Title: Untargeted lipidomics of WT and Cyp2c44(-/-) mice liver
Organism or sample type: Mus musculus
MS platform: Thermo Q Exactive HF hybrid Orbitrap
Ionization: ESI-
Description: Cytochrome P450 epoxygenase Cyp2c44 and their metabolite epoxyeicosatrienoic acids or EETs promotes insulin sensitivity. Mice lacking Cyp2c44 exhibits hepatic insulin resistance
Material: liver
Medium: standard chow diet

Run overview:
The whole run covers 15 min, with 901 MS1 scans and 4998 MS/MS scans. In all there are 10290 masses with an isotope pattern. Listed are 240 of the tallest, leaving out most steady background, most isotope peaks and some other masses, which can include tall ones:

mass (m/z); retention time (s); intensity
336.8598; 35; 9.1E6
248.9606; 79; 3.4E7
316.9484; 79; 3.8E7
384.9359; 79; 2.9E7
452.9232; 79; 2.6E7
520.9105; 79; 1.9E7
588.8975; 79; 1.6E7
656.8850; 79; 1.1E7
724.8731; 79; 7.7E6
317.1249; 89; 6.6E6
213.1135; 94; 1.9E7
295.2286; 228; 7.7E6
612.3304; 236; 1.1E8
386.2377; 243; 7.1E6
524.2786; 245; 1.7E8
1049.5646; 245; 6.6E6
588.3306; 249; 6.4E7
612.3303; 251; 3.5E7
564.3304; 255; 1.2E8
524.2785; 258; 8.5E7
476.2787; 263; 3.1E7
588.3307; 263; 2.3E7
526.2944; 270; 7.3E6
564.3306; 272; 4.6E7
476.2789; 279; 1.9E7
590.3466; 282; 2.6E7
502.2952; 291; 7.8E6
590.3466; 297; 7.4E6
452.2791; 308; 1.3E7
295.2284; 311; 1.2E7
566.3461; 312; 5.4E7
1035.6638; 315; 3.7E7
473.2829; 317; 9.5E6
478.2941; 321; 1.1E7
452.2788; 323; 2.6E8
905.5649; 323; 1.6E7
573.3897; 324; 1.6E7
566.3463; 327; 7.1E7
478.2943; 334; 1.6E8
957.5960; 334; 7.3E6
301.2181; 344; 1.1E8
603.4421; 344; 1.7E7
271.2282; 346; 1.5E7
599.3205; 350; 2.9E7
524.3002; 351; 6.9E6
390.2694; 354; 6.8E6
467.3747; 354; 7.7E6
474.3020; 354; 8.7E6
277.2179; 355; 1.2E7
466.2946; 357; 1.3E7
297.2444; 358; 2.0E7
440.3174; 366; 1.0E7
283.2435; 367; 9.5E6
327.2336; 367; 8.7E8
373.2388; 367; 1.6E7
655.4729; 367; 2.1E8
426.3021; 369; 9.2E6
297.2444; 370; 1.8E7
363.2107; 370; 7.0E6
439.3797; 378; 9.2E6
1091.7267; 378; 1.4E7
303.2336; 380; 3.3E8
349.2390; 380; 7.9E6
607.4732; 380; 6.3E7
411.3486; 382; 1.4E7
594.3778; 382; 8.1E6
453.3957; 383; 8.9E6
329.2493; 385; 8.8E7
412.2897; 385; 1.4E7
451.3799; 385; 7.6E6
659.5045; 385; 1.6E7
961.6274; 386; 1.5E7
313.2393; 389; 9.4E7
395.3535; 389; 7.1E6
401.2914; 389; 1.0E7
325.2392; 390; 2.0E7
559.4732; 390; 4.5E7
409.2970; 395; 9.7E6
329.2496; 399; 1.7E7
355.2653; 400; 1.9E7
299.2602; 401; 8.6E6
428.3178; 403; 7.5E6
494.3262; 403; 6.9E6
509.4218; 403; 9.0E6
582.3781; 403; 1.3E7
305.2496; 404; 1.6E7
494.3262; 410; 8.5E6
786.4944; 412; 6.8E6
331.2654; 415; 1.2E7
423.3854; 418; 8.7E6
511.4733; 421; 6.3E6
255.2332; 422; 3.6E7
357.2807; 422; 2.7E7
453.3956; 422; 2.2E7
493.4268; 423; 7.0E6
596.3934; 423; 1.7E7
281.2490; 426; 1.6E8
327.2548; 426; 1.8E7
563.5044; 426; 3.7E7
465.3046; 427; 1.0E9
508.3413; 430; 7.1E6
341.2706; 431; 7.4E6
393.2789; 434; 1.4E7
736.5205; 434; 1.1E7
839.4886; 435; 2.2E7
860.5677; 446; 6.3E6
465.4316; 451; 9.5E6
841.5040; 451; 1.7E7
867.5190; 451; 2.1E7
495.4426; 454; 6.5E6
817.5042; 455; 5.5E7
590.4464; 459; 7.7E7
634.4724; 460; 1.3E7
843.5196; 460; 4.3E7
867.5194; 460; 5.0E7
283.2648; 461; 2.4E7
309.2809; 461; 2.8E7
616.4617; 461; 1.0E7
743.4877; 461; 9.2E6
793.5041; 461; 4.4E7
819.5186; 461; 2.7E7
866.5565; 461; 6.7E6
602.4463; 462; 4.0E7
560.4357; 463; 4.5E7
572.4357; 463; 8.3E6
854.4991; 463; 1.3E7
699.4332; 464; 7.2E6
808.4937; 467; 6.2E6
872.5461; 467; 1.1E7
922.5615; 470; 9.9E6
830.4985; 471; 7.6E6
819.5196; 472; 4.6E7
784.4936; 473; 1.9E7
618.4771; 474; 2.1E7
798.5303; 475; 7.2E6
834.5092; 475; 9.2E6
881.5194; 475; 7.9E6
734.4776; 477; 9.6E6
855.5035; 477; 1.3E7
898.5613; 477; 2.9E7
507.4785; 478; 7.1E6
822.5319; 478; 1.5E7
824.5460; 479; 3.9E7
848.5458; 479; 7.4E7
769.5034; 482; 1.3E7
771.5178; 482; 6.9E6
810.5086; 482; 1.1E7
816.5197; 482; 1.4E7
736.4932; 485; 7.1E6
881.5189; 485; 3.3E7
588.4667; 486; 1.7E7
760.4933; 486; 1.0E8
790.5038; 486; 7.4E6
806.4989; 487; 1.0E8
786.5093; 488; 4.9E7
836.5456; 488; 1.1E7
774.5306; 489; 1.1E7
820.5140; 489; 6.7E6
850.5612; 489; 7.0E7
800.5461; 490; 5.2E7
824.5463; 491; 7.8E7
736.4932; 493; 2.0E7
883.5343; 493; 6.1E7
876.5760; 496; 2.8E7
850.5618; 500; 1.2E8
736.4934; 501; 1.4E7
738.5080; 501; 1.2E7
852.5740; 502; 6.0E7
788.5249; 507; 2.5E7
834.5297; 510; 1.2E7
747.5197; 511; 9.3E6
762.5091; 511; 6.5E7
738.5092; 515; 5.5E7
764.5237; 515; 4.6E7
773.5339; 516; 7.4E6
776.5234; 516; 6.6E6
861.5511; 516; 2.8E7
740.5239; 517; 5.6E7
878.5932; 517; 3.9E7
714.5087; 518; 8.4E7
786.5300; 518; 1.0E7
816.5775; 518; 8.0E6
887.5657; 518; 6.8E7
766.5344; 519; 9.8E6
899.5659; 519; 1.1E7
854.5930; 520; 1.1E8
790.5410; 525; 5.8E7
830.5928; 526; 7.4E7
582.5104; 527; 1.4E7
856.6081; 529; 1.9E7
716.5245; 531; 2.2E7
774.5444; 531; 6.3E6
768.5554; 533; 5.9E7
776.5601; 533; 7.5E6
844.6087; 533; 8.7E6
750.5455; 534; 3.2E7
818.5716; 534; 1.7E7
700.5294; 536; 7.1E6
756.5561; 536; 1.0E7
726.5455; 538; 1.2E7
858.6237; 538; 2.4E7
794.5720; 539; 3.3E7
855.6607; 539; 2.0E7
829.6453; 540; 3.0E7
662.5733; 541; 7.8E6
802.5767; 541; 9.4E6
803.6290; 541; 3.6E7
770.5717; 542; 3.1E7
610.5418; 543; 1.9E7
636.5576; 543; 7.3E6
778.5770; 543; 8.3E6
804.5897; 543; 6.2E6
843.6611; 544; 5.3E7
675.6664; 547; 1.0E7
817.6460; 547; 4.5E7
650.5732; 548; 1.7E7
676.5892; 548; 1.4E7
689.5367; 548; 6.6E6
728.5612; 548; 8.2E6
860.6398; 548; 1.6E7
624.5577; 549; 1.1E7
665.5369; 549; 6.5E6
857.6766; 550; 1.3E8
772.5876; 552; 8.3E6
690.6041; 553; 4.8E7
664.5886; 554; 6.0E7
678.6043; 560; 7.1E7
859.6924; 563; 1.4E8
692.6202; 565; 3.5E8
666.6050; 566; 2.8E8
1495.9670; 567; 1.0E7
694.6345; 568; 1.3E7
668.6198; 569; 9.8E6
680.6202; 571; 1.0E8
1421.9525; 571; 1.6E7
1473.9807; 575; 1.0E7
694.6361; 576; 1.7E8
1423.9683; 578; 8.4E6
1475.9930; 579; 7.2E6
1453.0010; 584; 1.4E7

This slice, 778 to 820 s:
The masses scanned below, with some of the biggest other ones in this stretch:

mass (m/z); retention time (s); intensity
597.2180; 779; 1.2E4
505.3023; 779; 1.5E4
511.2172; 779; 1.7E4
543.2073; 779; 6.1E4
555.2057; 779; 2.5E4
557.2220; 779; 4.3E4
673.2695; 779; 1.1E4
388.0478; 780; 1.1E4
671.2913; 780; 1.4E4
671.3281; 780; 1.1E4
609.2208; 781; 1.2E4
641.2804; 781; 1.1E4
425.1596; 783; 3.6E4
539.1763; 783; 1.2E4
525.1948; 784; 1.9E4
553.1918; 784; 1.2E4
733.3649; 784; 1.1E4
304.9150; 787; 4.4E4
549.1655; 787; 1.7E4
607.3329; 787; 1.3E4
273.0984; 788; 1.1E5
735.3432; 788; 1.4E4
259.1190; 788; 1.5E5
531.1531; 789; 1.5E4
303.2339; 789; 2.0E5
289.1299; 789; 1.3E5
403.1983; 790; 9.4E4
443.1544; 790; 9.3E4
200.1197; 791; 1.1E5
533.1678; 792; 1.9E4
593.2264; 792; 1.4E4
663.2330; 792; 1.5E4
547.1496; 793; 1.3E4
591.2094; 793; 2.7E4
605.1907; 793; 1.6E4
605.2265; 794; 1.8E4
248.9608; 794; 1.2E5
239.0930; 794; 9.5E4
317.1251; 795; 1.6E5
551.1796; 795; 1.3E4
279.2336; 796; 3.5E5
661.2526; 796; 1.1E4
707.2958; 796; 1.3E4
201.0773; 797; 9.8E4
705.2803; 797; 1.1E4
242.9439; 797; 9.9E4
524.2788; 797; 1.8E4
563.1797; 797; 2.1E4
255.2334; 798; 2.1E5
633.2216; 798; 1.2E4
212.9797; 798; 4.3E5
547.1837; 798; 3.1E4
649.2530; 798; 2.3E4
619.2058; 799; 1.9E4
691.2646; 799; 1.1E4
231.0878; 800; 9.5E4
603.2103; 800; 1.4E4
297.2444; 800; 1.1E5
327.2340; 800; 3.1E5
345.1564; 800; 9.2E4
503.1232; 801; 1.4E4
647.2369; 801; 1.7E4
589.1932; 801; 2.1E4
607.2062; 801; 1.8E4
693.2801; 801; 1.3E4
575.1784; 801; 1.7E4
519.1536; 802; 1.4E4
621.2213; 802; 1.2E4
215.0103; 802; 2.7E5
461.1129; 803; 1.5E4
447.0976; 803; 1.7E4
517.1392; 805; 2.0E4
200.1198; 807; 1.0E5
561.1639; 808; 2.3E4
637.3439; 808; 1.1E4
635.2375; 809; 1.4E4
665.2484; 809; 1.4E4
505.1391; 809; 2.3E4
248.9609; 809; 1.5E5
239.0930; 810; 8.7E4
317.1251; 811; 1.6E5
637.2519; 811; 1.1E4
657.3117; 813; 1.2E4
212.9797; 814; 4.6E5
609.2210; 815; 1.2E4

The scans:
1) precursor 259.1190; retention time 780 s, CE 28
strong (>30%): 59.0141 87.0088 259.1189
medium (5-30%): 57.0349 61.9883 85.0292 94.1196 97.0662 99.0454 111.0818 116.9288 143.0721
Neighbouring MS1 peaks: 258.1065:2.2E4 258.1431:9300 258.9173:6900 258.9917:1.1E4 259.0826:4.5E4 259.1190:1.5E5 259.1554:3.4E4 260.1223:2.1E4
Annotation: Composition C12H19O6-; not identified further. Estimated probability 1.00.
Peak formulas, by exact mass: 259.1189 precursor; 143.0721 C7H11O3-; 111.0818 C7H11O-; 99.0454 C5H7O2-; 97.0662 C6H9O-; 87.0088 C3H3O3-; 85.0292 C4H5O2-; 59.0141 C2H3O2-; 57.0349 C3H5O-

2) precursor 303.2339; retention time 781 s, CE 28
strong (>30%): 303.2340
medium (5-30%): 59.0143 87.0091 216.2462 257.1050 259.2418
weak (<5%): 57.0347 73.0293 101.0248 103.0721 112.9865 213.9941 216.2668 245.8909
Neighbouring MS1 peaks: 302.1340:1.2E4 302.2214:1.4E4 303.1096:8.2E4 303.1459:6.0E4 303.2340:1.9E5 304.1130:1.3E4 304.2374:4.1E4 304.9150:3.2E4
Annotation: Composition C20H31O2-; not identified further. This scan alone may not settle the call.

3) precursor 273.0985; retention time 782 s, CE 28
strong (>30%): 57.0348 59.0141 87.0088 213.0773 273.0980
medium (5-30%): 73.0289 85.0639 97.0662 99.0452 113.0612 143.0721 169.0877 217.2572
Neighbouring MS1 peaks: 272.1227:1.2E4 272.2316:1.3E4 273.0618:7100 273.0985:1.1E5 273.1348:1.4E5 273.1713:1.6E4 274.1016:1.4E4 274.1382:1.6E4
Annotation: Composition C12H17O7-; not identified further. Estimated probability 0.99.
Peak formulas, by exact mass: 273.0980 precursor; 213.0773 C10H13O5- (C2H4O2 lost); 169.0877 C9H13O3-; 143.0721 C7H11O3-; 113.0612 C6H9O2-; 99.0452 C5H7O2-; 97.0662 C6H9O-; 87.0088 C3H3O3-; 73.0289 C3H5O2-; 59.0141 C2H3O2-; 57.0348 C3H5O-

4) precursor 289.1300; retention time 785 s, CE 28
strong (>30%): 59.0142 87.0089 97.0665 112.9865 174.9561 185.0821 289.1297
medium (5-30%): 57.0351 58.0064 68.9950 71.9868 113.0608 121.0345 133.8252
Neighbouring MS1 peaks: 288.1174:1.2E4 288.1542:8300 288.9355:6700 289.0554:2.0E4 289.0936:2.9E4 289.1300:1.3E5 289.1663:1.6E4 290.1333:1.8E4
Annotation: Composition C13H21O7-; not identified further. This ion alone may not settle the call. Estimated probability 0.94.
Peak formulas, by exact mass: 289.1297 precursor; 185.0821 C9H13O4-; 113.0608 C6H9O2-; 97.0665 C6H9O-; 87.0089 C3H3O3-; 59.0142 C2H3O2-; 57.0351 C3H5O-

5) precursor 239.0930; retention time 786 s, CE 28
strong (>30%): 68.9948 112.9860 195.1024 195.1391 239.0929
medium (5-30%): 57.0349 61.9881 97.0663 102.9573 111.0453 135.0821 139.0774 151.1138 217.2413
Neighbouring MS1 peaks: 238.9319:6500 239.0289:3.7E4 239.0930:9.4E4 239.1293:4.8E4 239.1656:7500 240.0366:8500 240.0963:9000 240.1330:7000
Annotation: Composition C12H15O5-; not identified further. This ion alone may not settle the call. The spectrum may be mixed.

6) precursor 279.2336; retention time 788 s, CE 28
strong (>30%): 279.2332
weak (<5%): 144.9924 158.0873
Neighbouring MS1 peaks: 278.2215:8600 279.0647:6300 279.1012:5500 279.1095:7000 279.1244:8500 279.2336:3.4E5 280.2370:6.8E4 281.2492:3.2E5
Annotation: Tentative composition C18H31O2-. This scan alone may not settle the call.

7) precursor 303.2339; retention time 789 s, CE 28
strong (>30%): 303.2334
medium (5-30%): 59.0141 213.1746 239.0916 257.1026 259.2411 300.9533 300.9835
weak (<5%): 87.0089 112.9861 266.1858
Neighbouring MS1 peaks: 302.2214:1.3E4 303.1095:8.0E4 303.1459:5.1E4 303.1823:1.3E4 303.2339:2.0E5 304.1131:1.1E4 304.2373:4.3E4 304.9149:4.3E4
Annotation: Tentative composition C20H31O2-. This scan alone may not settle the call.

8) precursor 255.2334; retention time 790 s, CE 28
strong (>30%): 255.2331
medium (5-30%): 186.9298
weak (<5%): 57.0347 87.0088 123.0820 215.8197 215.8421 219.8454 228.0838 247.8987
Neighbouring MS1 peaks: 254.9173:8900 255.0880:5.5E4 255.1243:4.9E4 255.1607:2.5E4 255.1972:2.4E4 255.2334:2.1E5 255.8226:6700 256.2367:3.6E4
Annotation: Tentative composition C16H31O2-. May be an in-source fragment.

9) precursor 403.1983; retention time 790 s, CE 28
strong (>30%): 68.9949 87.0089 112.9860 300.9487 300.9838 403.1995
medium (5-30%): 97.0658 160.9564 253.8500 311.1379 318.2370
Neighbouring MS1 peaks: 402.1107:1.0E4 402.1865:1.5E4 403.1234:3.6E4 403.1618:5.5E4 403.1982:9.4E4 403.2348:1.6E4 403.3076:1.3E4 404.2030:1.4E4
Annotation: By mass alone: 97.0658 C6H9O-, 87.0089 C3H3O3-. No formula scored well. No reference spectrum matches. The spectrum may be mixed.

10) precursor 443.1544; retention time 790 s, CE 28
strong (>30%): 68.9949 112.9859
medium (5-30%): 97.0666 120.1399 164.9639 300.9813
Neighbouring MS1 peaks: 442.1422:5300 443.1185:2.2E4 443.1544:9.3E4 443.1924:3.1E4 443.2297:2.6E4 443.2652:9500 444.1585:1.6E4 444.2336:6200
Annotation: Tentative composition C18H28NaO11-. This ion alone may not settle the call. Estimated probability 0.68. The spectrum may be mixed.
Peak formulas, by exact mass: 300.9813 C8H6NaO11-; 112.9859 C2H2NaO4-; 97.0666 C6H9O-; 68.9949 CH2NaO2-

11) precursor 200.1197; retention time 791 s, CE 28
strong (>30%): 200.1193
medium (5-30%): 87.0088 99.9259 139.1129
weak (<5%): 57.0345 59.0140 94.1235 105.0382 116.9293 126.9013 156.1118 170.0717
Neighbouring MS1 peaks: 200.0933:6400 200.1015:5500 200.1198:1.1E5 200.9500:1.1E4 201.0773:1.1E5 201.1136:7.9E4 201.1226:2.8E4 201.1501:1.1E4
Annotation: By mass alone: 139.1129 C9H15O-. No formula scored well. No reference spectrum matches.

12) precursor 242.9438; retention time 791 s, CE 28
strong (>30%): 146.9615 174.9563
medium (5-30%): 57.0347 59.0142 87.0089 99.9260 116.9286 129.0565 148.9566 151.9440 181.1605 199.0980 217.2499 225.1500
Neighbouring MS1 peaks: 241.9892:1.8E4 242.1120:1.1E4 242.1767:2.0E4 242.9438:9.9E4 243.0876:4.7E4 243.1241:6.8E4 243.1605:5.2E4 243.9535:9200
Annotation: By mass alone: 87.0089 C3H3O3-, 59.0142 C2H3O2-. No formula scored well. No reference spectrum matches. The spectrum may be mixed.

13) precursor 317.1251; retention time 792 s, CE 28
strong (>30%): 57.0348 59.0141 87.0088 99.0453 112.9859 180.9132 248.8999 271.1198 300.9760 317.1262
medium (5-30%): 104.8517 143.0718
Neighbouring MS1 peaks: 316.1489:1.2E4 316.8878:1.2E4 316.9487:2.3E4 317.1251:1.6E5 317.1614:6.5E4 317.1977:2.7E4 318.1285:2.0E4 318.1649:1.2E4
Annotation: Tentative composition C14H21O8-. The call may need more than this one scan.

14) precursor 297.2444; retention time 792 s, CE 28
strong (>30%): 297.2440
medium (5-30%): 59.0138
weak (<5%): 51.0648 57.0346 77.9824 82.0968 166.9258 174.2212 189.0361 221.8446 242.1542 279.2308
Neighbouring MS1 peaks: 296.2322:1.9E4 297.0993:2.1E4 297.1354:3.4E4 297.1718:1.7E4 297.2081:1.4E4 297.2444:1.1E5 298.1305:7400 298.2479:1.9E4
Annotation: Composition C18H33O3-; not identified further.

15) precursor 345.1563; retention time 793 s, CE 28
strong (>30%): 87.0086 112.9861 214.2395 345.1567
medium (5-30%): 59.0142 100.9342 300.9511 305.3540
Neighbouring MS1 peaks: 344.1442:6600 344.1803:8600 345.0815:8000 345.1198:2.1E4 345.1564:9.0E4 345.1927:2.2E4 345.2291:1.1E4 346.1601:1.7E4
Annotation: Tentative composition C16H25O8-. This scan alone may not settle the call. Some main peaks are unassigned, so the spectrum may be mixed.

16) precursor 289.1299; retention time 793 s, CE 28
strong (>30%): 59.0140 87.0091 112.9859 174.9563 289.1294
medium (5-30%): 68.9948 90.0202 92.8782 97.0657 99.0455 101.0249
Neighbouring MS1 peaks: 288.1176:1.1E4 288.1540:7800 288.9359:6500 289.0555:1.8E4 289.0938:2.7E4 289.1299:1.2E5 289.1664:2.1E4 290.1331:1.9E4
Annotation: Tentative composition C13H21O7-. This ion alone may not settle the call.

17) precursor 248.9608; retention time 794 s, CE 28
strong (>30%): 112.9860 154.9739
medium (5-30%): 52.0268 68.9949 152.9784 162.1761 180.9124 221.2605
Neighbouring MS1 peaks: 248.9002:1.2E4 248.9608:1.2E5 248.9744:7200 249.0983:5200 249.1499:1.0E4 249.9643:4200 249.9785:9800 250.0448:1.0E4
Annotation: Reads as inorganic or metal-containing ion. Estimated probability 0.80.

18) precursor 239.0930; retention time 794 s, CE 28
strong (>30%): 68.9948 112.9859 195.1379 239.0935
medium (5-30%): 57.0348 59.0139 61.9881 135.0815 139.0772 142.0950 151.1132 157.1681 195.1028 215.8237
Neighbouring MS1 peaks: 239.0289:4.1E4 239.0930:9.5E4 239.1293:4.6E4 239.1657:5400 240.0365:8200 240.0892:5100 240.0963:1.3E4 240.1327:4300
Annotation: Composition C12H15O5-; not identified further. This ion alone may not settle the call. The spectrum may be mixed.

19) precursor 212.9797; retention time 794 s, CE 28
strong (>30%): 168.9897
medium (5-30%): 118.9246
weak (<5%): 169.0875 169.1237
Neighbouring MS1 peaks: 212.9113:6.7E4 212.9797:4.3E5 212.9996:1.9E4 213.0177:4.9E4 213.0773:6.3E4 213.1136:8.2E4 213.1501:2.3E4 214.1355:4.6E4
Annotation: [M-H]- of C4HF7O2; best candidate, uncertain: PFBA, O=C(O)C(F)(F)C(F)(F)C(F)(F)F. Estimated probability 0.57.
Ranked candidates for C4HF7O2 [M-H]-: PFBA, O=C(O)C(F)(F)C(F)(F)C(F)(F)F (0.57); none of these (0.43)
Peak formulas, by exact mass: 168.9897 C3F7- (CO2 lost)

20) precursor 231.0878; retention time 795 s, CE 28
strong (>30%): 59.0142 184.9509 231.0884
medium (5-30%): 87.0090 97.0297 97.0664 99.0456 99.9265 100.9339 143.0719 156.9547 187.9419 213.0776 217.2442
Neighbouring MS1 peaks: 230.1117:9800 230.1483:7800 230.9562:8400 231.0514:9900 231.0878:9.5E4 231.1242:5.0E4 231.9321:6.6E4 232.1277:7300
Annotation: Composition C10H15O6-; not identified further. This scan alone may not settle the call.

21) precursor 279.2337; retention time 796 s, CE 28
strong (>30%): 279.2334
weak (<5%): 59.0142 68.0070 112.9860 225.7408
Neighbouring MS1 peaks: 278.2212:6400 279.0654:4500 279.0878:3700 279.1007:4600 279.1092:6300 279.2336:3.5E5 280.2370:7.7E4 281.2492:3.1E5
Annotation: Composition C18H31O2-; not identified further. This ion alone may not settle the call.

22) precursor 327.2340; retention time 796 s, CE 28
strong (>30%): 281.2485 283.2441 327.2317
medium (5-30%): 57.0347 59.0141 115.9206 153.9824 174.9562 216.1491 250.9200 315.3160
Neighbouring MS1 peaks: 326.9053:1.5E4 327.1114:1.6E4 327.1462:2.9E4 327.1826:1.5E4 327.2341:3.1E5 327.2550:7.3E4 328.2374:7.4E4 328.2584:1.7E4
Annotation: Composition C22H31O2-; not identified further. May be an in-source fragment.

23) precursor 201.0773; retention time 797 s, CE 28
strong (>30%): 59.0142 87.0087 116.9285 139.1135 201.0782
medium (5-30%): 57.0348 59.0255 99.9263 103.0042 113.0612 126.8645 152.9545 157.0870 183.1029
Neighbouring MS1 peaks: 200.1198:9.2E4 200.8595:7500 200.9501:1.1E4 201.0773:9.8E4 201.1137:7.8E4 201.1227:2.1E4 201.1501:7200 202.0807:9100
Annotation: Tentative composition C9H13O5-. The call may need more than this one scan. The spectrum may be mixed.

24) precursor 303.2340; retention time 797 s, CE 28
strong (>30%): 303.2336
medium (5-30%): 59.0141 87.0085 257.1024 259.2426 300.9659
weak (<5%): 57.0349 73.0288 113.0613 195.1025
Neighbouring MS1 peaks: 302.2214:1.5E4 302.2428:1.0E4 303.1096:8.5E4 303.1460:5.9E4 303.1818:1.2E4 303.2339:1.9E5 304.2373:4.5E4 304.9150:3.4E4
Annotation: Composition C20H31O2-; not identified further. This scan alone may not settle the call.

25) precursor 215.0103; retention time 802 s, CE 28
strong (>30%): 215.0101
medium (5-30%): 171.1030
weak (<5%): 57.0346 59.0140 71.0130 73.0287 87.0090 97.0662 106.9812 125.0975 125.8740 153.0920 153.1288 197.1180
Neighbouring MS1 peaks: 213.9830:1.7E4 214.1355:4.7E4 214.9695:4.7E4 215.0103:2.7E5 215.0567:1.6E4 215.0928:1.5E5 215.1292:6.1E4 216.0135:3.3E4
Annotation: By mass alone: 87.0090 C3H3O3-, 59.0140 C2H3O2-, 57.0346 C3H5O-. No formula scored well. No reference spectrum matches. The spectrum may be mixed.

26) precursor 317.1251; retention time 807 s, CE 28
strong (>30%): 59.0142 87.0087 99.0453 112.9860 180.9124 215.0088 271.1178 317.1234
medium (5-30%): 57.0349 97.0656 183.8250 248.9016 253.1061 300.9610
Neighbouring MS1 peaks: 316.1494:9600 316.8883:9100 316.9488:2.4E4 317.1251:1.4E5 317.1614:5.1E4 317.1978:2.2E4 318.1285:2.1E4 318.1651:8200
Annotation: Tentative composition C14H21O8-. This ion alone may not settle the call.

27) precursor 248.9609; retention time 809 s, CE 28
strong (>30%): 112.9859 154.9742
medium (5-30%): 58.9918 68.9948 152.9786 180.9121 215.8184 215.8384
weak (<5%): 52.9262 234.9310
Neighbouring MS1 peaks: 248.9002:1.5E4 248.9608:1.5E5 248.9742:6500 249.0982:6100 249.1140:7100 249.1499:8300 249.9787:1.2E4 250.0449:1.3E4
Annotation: Reads as inorganic or metal-containing ion. Estimated probability 0.80.

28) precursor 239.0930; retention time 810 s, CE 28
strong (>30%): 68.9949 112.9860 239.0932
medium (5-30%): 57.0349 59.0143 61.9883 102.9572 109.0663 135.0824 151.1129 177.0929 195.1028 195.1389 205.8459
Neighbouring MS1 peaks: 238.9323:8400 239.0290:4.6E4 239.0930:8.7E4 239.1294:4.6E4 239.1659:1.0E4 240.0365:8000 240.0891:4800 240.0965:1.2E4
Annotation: Tentative composition C12H15O5-. This ion alone may not settle the call. The spectrum may be mixed.

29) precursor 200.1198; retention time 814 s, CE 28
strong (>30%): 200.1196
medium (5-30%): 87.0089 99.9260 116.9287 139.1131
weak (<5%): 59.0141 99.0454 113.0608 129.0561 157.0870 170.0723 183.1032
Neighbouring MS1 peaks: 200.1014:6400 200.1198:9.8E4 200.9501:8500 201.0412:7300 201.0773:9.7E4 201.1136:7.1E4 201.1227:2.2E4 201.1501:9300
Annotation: By mass alone: 170.0723 C10H8N3-, 139.1131 C9H15O-. No formula scored well. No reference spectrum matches.

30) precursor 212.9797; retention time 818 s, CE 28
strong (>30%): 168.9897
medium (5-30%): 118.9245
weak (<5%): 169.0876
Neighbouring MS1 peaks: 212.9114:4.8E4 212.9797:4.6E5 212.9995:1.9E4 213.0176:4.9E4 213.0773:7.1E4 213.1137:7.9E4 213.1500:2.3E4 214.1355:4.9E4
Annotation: [M-H]- of C4HF7O2; best candidate, uncertain: PFBA, O=C(O)C(F)(F)C(F)(F)C(F)(F)F. Estimated probability 0.57. Class: Alkyl halides.
Ranked candidates for C4HF7O2 [M-H]-: PFBA, O=C(O)C(F)(F)C(F)(F)C(F)(F)F (0.57); none of these (0.43)
Peak formulas, by exact mass: 168.9897 C3F7- (CO2 lost)

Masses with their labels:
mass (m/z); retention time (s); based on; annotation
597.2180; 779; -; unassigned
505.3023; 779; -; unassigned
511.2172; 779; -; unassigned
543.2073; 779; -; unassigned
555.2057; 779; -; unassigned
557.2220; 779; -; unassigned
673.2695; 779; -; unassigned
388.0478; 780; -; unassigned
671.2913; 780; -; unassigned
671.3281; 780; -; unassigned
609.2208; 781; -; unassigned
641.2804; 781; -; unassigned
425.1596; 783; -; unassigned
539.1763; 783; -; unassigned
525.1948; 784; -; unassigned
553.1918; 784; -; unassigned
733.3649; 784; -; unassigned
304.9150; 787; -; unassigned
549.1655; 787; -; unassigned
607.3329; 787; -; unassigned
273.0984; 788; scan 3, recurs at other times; C12H17O7- (perhaps background, or a peak's tail)
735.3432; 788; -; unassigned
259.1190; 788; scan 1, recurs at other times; C12H19O6- (perhaps background, or a peak's tail)
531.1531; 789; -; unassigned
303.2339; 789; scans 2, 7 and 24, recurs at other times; probably C20H31O2- (perhaps background, or a peak's tail)
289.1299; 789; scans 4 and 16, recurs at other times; probably C13H21O7- (perhaps background, or a peak's tail)
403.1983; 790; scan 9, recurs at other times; unassigned (perhaps background, or a peak's tail)
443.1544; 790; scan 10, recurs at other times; tentatively C18H28NaO11- (the spectrum may be mixed) (perhaps background, or a peak's tail)
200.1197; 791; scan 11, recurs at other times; unassigned (perhaps background, or a peak's tail)
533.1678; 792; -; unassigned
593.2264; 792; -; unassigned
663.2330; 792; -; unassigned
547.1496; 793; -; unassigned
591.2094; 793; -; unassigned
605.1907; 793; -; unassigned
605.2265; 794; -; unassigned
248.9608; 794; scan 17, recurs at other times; probably an inorganic or metal-containing ion (perhaps background, or a peak's tail)
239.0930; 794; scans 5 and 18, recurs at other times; probably C12H15O5- (the spectrum may be mixed) (perhaps background, or a peak's tail)
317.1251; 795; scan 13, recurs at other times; tentatively C14H21O8- (perhaps background, or a peak's tail)
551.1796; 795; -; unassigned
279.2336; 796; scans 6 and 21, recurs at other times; tentatively C18H31O2- (perhaps background, or a peak's tail)
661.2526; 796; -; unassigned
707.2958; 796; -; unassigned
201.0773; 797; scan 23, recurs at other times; tentatively C9H13O5- (the spectrum may be mixed) (perhaps background, or a peak's tail)
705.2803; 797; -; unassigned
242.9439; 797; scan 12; unassigned
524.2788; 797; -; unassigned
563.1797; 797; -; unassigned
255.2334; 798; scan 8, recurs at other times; tentatively C16H31O2- (perhaps background, or a peak's tail)
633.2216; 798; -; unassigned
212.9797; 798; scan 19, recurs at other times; tentatively PFBA, C4HF7O2 [M-H]-, usually a lab contaminant (perhaps background, or a peak's tail)
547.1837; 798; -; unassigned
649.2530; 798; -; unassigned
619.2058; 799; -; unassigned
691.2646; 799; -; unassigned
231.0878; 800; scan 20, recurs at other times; probably C10H15O6- (perhaps background, or a peak's tail)
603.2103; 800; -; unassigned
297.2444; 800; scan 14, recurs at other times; probably C18H33O3- (perhaps background, or a peak's tail)
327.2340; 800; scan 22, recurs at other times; probably C22H31O2- (perhaps background, or a peak's tail)
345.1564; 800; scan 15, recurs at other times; tentatively C16H25O8- (the spectrum may be mixed) (perhaps background, or a peak's tail)
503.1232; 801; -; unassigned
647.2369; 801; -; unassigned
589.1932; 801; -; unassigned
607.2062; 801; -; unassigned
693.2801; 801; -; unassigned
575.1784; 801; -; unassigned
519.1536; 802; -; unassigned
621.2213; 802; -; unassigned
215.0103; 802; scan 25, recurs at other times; unassigned (perhaps background, or a peak's tail)
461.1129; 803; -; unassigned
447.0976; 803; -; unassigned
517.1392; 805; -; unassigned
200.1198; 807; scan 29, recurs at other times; unassigned (perhaps background, or a peak's tail)
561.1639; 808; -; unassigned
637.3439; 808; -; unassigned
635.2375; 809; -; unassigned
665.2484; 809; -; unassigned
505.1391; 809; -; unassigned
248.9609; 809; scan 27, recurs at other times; probably an inorganic or metal-containing ion (perhaps background, or a peak's tail)
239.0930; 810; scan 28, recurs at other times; tentatively C12H15O5- (the spectrum may be mixed) (perhaps background, or a peak's tail)
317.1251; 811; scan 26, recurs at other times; tentatively C14H21O8- (perhaps background, or a peak's tail)
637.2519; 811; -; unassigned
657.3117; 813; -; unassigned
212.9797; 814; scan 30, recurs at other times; tentatively PFBA, C4HF7O2 [M-H]-, usually a lab contaminant (perhaps background, or a peak's tail)
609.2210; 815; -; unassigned